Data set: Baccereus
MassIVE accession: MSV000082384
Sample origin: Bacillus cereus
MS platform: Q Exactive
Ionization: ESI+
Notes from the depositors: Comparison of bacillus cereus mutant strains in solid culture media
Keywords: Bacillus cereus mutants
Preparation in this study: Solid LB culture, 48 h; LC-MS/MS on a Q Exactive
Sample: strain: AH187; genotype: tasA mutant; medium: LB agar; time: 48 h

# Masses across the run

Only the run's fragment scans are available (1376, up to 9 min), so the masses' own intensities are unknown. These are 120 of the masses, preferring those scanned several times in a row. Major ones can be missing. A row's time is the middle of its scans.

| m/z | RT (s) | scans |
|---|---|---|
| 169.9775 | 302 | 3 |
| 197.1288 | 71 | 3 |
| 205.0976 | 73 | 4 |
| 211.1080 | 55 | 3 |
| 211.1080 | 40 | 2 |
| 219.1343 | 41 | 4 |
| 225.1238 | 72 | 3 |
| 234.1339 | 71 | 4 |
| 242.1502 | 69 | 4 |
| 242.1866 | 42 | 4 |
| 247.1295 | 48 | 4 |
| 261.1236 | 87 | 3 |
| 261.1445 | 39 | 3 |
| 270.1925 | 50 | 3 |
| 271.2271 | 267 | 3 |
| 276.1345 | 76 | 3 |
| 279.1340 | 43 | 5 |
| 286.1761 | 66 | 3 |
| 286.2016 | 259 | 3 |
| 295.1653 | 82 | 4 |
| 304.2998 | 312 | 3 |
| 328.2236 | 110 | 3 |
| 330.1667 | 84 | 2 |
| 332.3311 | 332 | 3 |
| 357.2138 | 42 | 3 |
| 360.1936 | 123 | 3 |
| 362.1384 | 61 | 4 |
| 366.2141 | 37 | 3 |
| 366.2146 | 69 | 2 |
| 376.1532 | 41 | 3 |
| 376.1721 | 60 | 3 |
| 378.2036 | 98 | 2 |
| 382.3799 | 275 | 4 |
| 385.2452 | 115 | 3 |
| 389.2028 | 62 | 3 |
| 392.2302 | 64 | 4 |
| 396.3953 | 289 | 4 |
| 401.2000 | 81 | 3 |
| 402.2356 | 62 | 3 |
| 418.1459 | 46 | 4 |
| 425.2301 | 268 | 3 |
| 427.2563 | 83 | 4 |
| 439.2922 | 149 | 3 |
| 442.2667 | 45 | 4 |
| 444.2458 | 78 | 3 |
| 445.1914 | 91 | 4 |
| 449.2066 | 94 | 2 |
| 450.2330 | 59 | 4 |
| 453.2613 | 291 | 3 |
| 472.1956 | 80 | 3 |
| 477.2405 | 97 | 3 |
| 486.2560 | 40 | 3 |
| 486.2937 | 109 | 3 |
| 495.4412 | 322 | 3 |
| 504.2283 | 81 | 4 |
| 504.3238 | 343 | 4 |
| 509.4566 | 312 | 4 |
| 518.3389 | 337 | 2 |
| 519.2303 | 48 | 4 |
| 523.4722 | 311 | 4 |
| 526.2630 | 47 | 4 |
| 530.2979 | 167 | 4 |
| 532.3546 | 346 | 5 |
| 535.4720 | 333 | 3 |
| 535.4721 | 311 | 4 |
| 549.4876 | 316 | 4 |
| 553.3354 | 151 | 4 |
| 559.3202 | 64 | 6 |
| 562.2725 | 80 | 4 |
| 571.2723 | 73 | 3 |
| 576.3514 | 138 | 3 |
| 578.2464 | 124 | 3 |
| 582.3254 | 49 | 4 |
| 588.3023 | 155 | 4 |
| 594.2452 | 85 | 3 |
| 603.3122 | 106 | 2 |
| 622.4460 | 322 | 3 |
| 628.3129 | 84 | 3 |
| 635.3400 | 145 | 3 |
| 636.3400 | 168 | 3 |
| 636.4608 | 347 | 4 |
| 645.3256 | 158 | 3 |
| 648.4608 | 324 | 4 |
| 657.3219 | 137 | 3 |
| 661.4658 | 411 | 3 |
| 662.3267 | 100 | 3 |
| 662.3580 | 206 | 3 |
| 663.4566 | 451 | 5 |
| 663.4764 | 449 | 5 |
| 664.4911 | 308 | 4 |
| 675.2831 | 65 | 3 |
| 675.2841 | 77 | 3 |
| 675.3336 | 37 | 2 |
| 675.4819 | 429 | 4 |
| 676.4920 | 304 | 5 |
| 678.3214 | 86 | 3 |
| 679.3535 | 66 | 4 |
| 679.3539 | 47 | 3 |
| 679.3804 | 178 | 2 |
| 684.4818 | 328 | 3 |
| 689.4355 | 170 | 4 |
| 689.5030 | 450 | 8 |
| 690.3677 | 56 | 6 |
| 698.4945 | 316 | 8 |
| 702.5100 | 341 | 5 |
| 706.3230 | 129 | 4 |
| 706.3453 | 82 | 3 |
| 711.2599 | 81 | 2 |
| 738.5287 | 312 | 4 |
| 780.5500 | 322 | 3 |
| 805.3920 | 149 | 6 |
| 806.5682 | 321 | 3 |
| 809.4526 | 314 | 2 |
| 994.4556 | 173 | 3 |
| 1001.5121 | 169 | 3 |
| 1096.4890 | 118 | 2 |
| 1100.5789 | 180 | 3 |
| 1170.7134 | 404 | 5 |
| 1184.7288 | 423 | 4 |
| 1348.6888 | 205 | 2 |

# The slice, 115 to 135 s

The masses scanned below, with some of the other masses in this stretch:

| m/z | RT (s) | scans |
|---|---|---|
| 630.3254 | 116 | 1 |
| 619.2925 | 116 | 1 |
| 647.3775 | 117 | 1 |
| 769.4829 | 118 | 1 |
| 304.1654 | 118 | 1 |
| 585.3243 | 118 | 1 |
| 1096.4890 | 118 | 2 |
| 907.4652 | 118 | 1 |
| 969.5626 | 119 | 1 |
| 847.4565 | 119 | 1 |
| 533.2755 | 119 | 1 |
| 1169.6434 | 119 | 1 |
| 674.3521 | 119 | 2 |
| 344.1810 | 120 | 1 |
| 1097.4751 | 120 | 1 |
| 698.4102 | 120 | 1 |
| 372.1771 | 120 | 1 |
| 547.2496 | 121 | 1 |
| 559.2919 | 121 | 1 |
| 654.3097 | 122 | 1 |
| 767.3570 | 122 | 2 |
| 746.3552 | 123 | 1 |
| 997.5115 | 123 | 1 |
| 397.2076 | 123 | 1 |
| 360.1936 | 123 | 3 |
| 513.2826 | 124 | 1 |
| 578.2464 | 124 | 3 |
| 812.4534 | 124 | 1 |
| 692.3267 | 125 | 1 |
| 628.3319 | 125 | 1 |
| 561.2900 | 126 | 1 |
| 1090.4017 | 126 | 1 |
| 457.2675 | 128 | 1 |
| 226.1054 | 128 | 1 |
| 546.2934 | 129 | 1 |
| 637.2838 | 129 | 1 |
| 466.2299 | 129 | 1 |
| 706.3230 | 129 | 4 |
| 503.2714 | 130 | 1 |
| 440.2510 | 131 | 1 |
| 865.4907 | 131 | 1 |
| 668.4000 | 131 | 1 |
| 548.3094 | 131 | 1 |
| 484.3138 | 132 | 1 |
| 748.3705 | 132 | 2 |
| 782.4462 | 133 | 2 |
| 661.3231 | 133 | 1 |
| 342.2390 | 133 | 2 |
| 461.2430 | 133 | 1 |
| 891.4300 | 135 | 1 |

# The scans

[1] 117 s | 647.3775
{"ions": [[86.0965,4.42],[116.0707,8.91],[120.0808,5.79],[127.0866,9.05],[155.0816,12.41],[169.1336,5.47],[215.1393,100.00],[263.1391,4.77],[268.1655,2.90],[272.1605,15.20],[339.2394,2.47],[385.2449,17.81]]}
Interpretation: Assigned product ions: 385.2449 C18H33N4O5+, 272.1605 C12H22N3O4+, 215.1393 C10H19N2O3+. Likely formula C32H50N6O8 ([M+H]+, ion C32H51N6O8+).

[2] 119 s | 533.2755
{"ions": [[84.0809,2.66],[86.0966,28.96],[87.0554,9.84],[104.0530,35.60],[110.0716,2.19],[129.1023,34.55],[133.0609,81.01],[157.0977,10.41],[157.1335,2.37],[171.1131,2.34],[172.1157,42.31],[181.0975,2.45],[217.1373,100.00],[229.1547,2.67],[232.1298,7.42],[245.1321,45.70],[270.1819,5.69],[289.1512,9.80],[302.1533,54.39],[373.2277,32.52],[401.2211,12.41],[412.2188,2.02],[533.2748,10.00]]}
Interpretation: Assigned ions: 302.1533 C13H24N3O3S+, 217.1373 C10H21N2OS+, 172.1157 C9H18NS+, 133.0609 C4H9N2O3+, 129.1023 C6H13N2O+, 104.0530 C4H10NS+. Likely formula C22H40N6O7S ([M+H]+, ion C22H41N6O7S+). Likely class: Carboxylic acids and derivatives.
Ranked candidates for C22H40N6O7S [M+H]+: CSCCC(N)C(=O)NC(CC(C)C)C(=O)NCC(=O)NC(C(=O)NC(CC(N)=O)C(=O)O)C(C)C (in silico) (15%); none of these (85%)

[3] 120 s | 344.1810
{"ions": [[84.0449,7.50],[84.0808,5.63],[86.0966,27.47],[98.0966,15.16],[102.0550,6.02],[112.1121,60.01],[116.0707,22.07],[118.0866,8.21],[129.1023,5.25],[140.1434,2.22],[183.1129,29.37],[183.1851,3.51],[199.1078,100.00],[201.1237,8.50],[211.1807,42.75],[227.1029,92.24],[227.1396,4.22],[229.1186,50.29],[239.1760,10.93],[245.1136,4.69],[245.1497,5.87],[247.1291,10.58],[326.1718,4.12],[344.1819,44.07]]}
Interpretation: Candidate ion formulas, none certain: C15H26N3O6+ 0.74. If right, neutral C15H25N3O6, [M+H]+. Assuming C15H26N3O6+: assigned ions: 227.1029 C10H15N2O4+, 199.1078 C9H15N2O3+.

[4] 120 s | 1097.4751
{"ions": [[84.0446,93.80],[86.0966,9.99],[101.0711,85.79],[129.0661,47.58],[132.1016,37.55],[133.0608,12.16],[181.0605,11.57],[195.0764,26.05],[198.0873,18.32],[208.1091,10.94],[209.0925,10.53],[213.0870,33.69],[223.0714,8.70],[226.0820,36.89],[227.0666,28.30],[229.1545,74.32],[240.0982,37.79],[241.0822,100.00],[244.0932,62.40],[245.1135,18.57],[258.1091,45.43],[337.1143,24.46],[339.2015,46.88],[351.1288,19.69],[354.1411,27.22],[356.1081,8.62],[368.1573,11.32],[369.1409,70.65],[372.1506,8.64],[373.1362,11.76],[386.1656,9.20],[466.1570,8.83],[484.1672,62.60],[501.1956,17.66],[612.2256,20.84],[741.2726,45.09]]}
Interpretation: Low-mass fragments fit 132.1016 C6H14NO2+, 129.0661 C5H9N2O2+, 101.0711 C4H9N2O+, 86.0966 C5H12N+, 84.0446 C4H6NO+.

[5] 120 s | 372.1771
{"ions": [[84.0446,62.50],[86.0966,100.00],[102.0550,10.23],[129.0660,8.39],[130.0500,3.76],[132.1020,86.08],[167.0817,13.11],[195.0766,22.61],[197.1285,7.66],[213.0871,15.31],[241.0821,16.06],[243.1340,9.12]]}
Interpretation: Assigned ions: 132.1020 C6H14NO2+, 86.0966 C5H12N+, 84.0446 C4H6NO+. Composition C16H26N3O7+; not identified further. Likely class: Carboxylic acids and derivatives.
Ranked candidates for C16H27N3O8 [M+H-H2O]+: Glu-Glu-Leu, CC(C)CC(NC(=O)C(CCC(=O)O)NC(=O)C(N)CCC(=O)O)C(=O)O (10%); Glu-Glu-Ile, CCC(C)C(NC(=O)C(CCC(=O)O)NC(=O)C(N)CCC(=O)O)C(=O)O (4%); none of these (86%)

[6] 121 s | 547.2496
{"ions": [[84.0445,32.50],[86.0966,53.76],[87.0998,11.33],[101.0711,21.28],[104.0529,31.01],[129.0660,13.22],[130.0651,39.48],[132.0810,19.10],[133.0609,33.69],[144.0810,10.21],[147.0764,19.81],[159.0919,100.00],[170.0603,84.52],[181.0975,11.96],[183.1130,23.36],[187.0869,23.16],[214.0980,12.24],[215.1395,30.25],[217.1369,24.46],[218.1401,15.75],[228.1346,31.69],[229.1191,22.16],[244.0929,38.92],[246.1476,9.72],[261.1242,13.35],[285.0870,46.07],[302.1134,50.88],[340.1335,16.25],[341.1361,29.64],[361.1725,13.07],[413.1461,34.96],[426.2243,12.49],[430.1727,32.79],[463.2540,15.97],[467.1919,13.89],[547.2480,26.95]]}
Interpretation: Peaks explained: 302.1134 C15H16N3O4+, 285.0870 C15H13N2O4+, 170.0603 C11H8NO+, 159.0919 C10H11N2+, 130.0651 C9H8N+, 86.0966 C5H12N+. Likely formula C25H34N6O8 ([M+H]+, ion C25H35N6O8+). Likely class: Polypeptides.
Ranked candidates for C25H34N6O8 [M+H]+: CC(C)C(NC(=O)C(CCC(N)=O)NC(=O)C(CC(=O)O)NC(=O)C(N)Cc1c[nH]c2ccccc12)C(=O)O (in silico) (22%); none of these (78%)

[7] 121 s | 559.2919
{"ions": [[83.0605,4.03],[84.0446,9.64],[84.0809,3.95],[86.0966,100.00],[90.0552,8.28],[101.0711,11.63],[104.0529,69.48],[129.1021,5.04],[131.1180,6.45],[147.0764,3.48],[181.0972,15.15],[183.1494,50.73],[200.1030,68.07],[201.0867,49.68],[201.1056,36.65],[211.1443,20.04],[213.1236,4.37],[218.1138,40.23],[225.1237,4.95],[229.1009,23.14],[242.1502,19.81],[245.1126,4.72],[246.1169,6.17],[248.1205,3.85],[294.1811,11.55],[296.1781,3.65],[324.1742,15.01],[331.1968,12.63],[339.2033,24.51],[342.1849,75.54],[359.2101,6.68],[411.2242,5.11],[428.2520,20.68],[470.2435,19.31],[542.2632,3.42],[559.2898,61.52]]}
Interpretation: Assigned ions: 342.1849 C16H28N3O3S+, 104.0529 C4H10NS+, 86.0966 C5H12N+. Likely formula C24H42N6O7S ([M+H]+, ion C24H43N6O7S+). Likely class: Polypeptides.
Ranked candidates for C24H42N6O7S [M+H]+: CCC(C)C(NC(=O)C1CCCN1C(=O)C(N)CCSC)C(=O)NC(CCC(N)=O)C(=O)NC(C)C(=O)O (29%); CSCCC(N)C(=O)N1CCCC1C(=O)NC(CC(C)C)C(=O)NC(CCC(N)=O)C(=O)NC(C)C(=O)O (in silico) (5%); none of these (66%)

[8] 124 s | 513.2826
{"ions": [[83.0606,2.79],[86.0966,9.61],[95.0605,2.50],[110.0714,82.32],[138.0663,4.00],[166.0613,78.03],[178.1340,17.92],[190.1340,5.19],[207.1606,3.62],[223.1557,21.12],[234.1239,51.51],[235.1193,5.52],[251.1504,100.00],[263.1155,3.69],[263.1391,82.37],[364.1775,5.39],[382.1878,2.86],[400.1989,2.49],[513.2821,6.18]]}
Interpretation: Peaks explained: 263.1391 C14H19N2O3+, 251.1504 C12H19N4O2+, 166.0613 C7H8N3O2+, 110.0714 C5H8N3+. Likely formula C26H36N6O5 ([M+H]+, ion C26H37N6O5+). Likely class: Polypeptides.
Ranked candidates for C26H36N6O5 [M+H]+: Angiotensin I/II (5-8), CCC(C)C(N)C(=O)NC(Cc1cnc[nH]1)C(=O)N1CCCC1C(=O)NC(Cc1ccccc1)C(=O)O (34%); CC(C)CC(N)C(=O)NC(Cc1cnc[nH]1)C(=O)N1CCCC1C(=O)NC(Cc1ccccc1)C(=O)O (in silico) (11%); none of these (55%)

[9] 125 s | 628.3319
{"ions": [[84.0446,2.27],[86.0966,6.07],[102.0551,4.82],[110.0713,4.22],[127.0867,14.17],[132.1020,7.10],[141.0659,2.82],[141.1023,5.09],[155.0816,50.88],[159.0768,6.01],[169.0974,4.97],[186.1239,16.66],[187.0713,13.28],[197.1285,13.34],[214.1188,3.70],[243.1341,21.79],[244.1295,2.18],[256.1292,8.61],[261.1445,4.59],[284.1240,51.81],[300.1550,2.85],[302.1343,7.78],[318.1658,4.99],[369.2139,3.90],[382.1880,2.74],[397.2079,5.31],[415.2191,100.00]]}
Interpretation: Assigned ions: 415.2191 C18H31N4O7+, 284.1240 C12H18N3O5+, 243.1341 C11H19N2O4+, 186.1239 C8H16N3O2+, 155.0816 C7H11N2O2+, 127.0867 C6H11N2O+. Likely formula C27H45N7O10 ([M+H]+, ion C27H46N7O10+).
Ranked candidates for C27H45N7O10 [M+H]+: CCC(C)C(NC(=O)C(CCC(=O)O)NC(=O)CNC(=O)C1CCCN1C(=O)C(NC(=O)C(N)CC(N)=O)C(C)C)C(=O)O (in silico) (8%); CC(C)CC(NC(=O)C(CCC(=O)O)NC(=O)CNC(=O)C1CCCN1C(=O)C(NC(=O)C(N)CC(N)=O)C(C)C)C(=O)O (in silico) (3%); none of these (89%)

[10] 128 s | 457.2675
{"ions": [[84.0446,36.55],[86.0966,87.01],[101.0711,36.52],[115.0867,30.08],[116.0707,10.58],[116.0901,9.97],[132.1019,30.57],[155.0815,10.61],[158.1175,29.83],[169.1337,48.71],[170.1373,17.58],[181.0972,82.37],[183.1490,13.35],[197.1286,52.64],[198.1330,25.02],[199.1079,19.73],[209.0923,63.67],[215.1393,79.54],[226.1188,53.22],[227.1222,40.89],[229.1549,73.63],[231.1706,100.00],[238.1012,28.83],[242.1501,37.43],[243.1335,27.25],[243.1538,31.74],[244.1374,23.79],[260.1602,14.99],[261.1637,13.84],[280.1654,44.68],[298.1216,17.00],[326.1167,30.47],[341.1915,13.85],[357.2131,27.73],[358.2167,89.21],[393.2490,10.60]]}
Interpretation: Fragments: 231.1706 C11H23N2O3+, 215.1393 C10H19N2O3+, 181.0972 C9H13N2O2+, 86.0966 C5H12N+. Likely formula C21H36N4O7 ([M+H]+, ion C21H37N4O7+).
Ranked candidates for C21H36N4O7 [M+H]+: CC(C)CC(NC(=O)C(NC(=O)C1CCCN1C(=O)C(N)CCC(=O)O)C(C)C)C(=O)O (in silico) (6%); CCC(C)C(NC(=O)C(NC(=O)C1CCCN1C(=O)C(N)CCC(=O)O)C(C)C)C(=O)O (in silico) (5%); none of these (89%)

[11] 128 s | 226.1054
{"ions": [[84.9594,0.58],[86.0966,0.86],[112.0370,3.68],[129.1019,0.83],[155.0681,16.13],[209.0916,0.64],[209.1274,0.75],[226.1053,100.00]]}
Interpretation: Assigned ions: 155.0681 C6H12NaO3+, 112.0370 C3H7NNaO2+. Composition C9H17NNaO4+; not identified further.

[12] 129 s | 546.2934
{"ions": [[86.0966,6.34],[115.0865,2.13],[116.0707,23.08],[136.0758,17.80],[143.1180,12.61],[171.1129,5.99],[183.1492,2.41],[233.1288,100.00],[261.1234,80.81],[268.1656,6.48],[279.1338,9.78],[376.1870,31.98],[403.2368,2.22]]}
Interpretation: Assigned ions: 376.1870 C19H26N3O5+, 261.1234 C14H17N2O3+, 233.1288 C13H17N2O2+, 143.1180 C7H15N2O+, 136.0758 C8H10NO+, 116.0707 C5H10NO2+. Likely formula C27H39N5O7 ([M+H]+, ion C27H40N5O7+). Likely class: Polypeptides.
Ranked candidates for C27H39N5O7 [M+H]+: CC(N)C(=O)NC(C(=O)N1CCCC1C(=O)NC(Cc1ccc(O)cc1)C(=O)N1CCCC1C(=O)O)C(C)C (9%); CCC(C)C(NC(=O)CN)C(=O)N1CCCC1C(=O)NC(Cc1ccc(O)cc1)C(=O)N1CCCC1C(=O)O (in silico) (3%); none of these (88%)

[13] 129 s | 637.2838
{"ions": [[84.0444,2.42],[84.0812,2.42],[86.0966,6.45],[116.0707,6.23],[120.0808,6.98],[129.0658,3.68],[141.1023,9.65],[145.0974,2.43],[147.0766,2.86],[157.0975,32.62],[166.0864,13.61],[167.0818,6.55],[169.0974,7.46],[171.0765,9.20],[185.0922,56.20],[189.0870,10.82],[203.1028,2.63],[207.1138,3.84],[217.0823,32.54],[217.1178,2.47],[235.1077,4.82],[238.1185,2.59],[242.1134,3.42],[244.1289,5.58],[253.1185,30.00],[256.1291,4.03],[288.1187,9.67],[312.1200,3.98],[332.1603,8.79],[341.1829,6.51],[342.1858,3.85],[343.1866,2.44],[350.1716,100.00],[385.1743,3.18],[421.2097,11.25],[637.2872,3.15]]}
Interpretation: Peaks explained: 350.1716 C17H24N3O5+, 217.0823 C8H13N2O5+, 185.0922 C8H13N2O3+, 157.0975 C7H13N2O2+. Likely formula C28H40N6O11 ([M+H]+, ion C28H41N6O11+). Likely class: Polypeptides.
Ranked candidates for C28H40N6O11 [M+H]+: CC(NC(=O)C(CC(=O)O)NC(=O)C(N)C(C)O)C(=O)N1CCCC1C(=O)NC(CO)C(=O)NC(Cc1ccccc1)C(=O)O (in silico) (10%); none of these (90%)

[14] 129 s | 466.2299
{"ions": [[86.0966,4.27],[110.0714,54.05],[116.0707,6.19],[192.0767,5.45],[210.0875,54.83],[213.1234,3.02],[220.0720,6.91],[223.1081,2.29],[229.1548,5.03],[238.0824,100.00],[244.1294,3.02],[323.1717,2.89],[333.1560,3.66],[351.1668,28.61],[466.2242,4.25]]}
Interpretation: Peaks explained: 238.0824 C10H12N3O4+, 210.0875 C9H12N3O3+, 110.0714 C5H8N3+. Likely formula C21H31N5O7 ([M+H]+, ion C21H32N5O7+).
Ranked candidates for C21H31N5O7 [M+H]+: CCC(C)C(NC(=O)C(Cc1cnc[nH]1)NC(=O)CCC(=O)O)C(=O)N1CCCC1C(=O)O (in silico) (11%); CC(C)CC(NC(=O)C(Cc1cnc[nH]1)NC(=O)CCC(=O)O)C(=O)N1CCCC1C(=O)O (in silico) (3%); none of these (86%)

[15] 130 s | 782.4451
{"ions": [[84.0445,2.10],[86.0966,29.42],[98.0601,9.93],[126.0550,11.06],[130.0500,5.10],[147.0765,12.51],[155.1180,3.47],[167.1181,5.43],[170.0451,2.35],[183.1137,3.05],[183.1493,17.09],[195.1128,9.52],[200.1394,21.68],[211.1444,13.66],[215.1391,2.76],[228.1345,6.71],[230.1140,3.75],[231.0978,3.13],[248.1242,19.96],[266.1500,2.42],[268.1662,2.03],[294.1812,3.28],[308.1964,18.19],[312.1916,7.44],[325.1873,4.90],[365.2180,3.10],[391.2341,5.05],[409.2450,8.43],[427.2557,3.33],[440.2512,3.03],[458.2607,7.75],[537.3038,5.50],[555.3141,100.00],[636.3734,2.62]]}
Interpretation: Fragments: 555.3141 C25H43N6O8+, 308.1964 C16H26N3O3+, 248.1242 C9H18N3O5+, 200.1394 C9H18N3O2+, 183.1493 C10H19N2O+, 86.0966 C5H12N+. Likely formula C35H59N9O11 ([M+H]+, ion C35H60N9O11+). Likely class: Polypeptides.
Ranked candidates for C35H59N9O11 [M+H]+: CCC(C)C(NC(=O)C(N)CC(N)=O)C(=O)N1CCCC1C(=O)N1CCCC1C(=O)NC(CC(C)C)C(=O)NC(C(=O)NC(CCC(N)=O)C(=O)O)C(C)O (43%); none of these (57%)

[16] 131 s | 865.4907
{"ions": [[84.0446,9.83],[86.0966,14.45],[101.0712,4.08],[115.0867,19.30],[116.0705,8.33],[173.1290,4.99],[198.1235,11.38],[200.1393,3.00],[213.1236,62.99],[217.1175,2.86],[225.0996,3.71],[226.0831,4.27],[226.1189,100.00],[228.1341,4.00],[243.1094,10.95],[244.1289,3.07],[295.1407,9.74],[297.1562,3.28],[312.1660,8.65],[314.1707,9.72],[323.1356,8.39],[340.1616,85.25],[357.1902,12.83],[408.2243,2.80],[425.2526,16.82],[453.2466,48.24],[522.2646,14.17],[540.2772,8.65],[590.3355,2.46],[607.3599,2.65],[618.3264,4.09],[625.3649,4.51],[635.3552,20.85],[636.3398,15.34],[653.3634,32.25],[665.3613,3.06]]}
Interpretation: Low-mass fragments fit 116.0705 C5H10NO2+, 115.0867 C5H11N2O+, 86.0966 C5H12N+, 84.0446 C4H6NO+.

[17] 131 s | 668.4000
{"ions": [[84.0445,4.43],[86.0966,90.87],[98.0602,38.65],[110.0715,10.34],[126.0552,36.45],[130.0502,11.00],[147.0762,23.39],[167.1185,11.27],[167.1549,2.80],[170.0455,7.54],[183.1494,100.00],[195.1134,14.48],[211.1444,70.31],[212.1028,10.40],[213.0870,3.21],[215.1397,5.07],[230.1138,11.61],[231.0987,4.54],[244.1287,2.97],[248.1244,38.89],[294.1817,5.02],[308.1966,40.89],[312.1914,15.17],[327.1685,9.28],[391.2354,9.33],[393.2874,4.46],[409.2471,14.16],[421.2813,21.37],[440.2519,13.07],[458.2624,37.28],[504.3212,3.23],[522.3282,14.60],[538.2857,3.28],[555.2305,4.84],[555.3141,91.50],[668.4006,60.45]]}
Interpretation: Peaks explained: 555.3141 C25H43N6O8+, 183.1494 C10H19N2O+, 86.0966 C5H12N+. Tentatively CCC(C)C(N)C(=O)N1CCCC1C(=O)N1CCCC1C(=O)NC(CC(C)C)C(=O)NC(C(=O)NC(CCC(N)=O)C(=O)O)C(C)O or a related isomer (C31H53N7O9, [M+H]+).
Ranked candidates for C31H53N7O9 [M+H]+: CCC(C)C(N)C(=O)N1CCCC1C(=O)N1CCCC1C(=O)NC(CC(C)C)C(=O)NC(C(=O)NC(CCC(N)=O)C(=O)O)C(C)O (24%); none of these (76%)

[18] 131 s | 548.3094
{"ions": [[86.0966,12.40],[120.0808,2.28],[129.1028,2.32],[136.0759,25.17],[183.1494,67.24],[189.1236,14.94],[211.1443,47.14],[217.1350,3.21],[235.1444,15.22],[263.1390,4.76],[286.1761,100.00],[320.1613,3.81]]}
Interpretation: Fragment formulas: 286.1761 C13H24N3O4+, 183.1494 C10H19N2O+. Likely formula C27H41N5O7 ([M+H]+, ion C27H42N5O7+). Likely class: Polypeptides.
Ranked candidates for C27H41N5O7 [M+H]+: CC(C)CC(NC(=O)C1CCCN1C(=O)C(NC(=O)C(N)Cc1ccc(O)cc1)C(C)C)C(=O)NCC(=O)O (in silico) (6%); CCC(C)C(NC(=O)C1CCCN1C(=O)C(NC(=O)C(N)Cc1ccc(O)cc1)C(C)C)C(=O)NCC(=O)O (in silico) (5%); none of these (89%)

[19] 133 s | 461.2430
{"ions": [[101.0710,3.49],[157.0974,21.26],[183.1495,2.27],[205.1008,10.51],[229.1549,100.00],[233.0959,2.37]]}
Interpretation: Peaks explained: 229.1549 C11H21N2O3+, 157.0974 C7H13N2O2+. Composition C20H37N4O6S+; not identified further.

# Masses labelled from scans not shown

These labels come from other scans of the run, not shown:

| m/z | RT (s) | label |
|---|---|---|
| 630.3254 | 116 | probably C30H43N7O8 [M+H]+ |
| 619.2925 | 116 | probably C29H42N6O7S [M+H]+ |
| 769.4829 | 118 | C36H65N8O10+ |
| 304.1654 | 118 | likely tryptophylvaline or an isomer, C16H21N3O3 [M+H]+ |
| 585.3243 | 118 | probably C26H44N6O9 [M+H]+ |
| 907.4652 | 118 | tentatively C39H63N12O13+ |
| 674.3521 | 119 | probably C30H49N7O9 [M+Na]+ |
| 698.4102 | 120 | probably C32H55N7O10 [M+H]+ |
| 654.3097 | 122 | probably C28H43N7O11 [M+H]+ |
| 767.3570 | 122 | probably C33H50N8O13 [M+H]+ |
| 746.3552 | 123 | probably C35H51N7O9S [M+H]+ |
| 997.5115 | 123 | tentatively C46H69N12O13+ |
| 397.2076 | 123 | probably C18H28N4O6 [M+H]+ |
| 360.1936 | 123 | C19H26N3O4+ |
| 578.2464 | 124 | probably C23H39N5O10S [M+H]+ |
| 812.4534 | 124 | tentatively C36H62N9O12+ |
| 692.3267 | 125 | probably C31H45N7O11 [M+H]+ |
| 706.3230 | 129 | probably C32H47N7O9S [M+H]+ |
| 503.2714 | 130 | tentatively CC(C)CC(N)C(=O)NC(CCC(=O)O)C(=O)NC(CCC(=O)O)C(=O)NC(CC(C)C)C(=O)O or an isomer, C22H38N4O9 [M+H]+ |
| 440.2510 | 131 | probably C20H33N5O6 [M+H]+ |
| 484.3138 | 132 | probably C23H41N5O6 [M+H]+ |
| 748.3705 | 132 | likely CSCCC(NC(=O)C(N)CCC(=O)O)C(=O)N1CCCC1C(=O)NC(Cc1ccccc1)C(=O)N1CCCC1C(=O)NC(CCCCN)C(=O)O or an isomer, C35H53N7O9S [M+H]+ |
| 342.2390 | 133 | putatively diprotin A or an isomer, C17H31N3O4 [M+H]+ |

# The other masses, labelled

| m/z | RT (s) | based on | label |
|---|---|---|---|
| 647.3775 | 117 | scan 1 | probably C32H50N6O8 [M+H]+ |
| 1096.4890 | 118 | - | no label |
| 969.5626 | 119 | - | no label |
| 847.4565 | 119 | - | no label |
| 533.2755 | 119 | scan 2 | probably C22H40N6O7S [M+H]+ |
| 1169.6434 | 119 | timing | probably [2M+H]+ of the molecule that gives 585.3243 (C26H44N6O9) |
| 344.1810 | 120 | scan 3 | no label |
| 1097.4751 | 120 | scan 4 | no label |
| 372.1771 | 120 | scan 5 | C16H26N3O7+ |
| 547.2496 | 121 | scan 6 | probably C25H34N6O8 [M+H]+ |
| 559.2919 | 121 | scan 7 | probably C24H42N6O7S [M+H]+ |
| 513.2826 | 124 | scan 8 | probably C26H36N6O5 [M+H]+ |
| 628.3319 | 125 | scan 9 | probably C27H45N7O10 [M+H]+ |
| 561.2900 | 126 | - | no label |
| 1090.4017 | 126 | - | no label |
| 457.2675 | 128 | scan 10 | probably C21H36N4O7 [M+H]+ |
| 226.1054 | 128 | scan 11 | C9H17NNaO4+ |
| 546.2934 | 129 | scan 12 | probably C27H39N5O7 [M+H]+ |
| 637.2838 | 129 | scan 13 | probably C28H40N6O11 [M+H]+ |
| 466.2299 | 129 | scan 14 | probably C21H31N5O7 [M+H]+ |
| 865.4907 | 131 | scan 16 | no label |
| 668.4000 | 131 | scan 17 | tentatively CCC(C)C(N)C(=O)N1CCCC1C(=O)N1CCCC1C(=O)NC(CC(C)C)C(=O)NC(C(=O)NC(CCC(N)=O)C(=O)O)C(C)O or an isomer, C31H53N7O9 [M+H]+ |
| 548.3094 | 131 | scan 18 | probably C27H41N5O7 [M+H]+ |
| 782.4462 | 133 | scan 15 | probably C35H59N9O11 [M+H]+ |
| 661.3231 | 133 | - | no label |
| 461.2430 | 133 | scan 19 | C20H37N4O6S+ |
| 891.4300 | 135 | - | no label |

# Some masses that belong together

- At 118 s, 2 masses probably come from one molecule, C26H44N6O9: 585.3243 [M+H]+ and 1169.6434 [2M+H]+.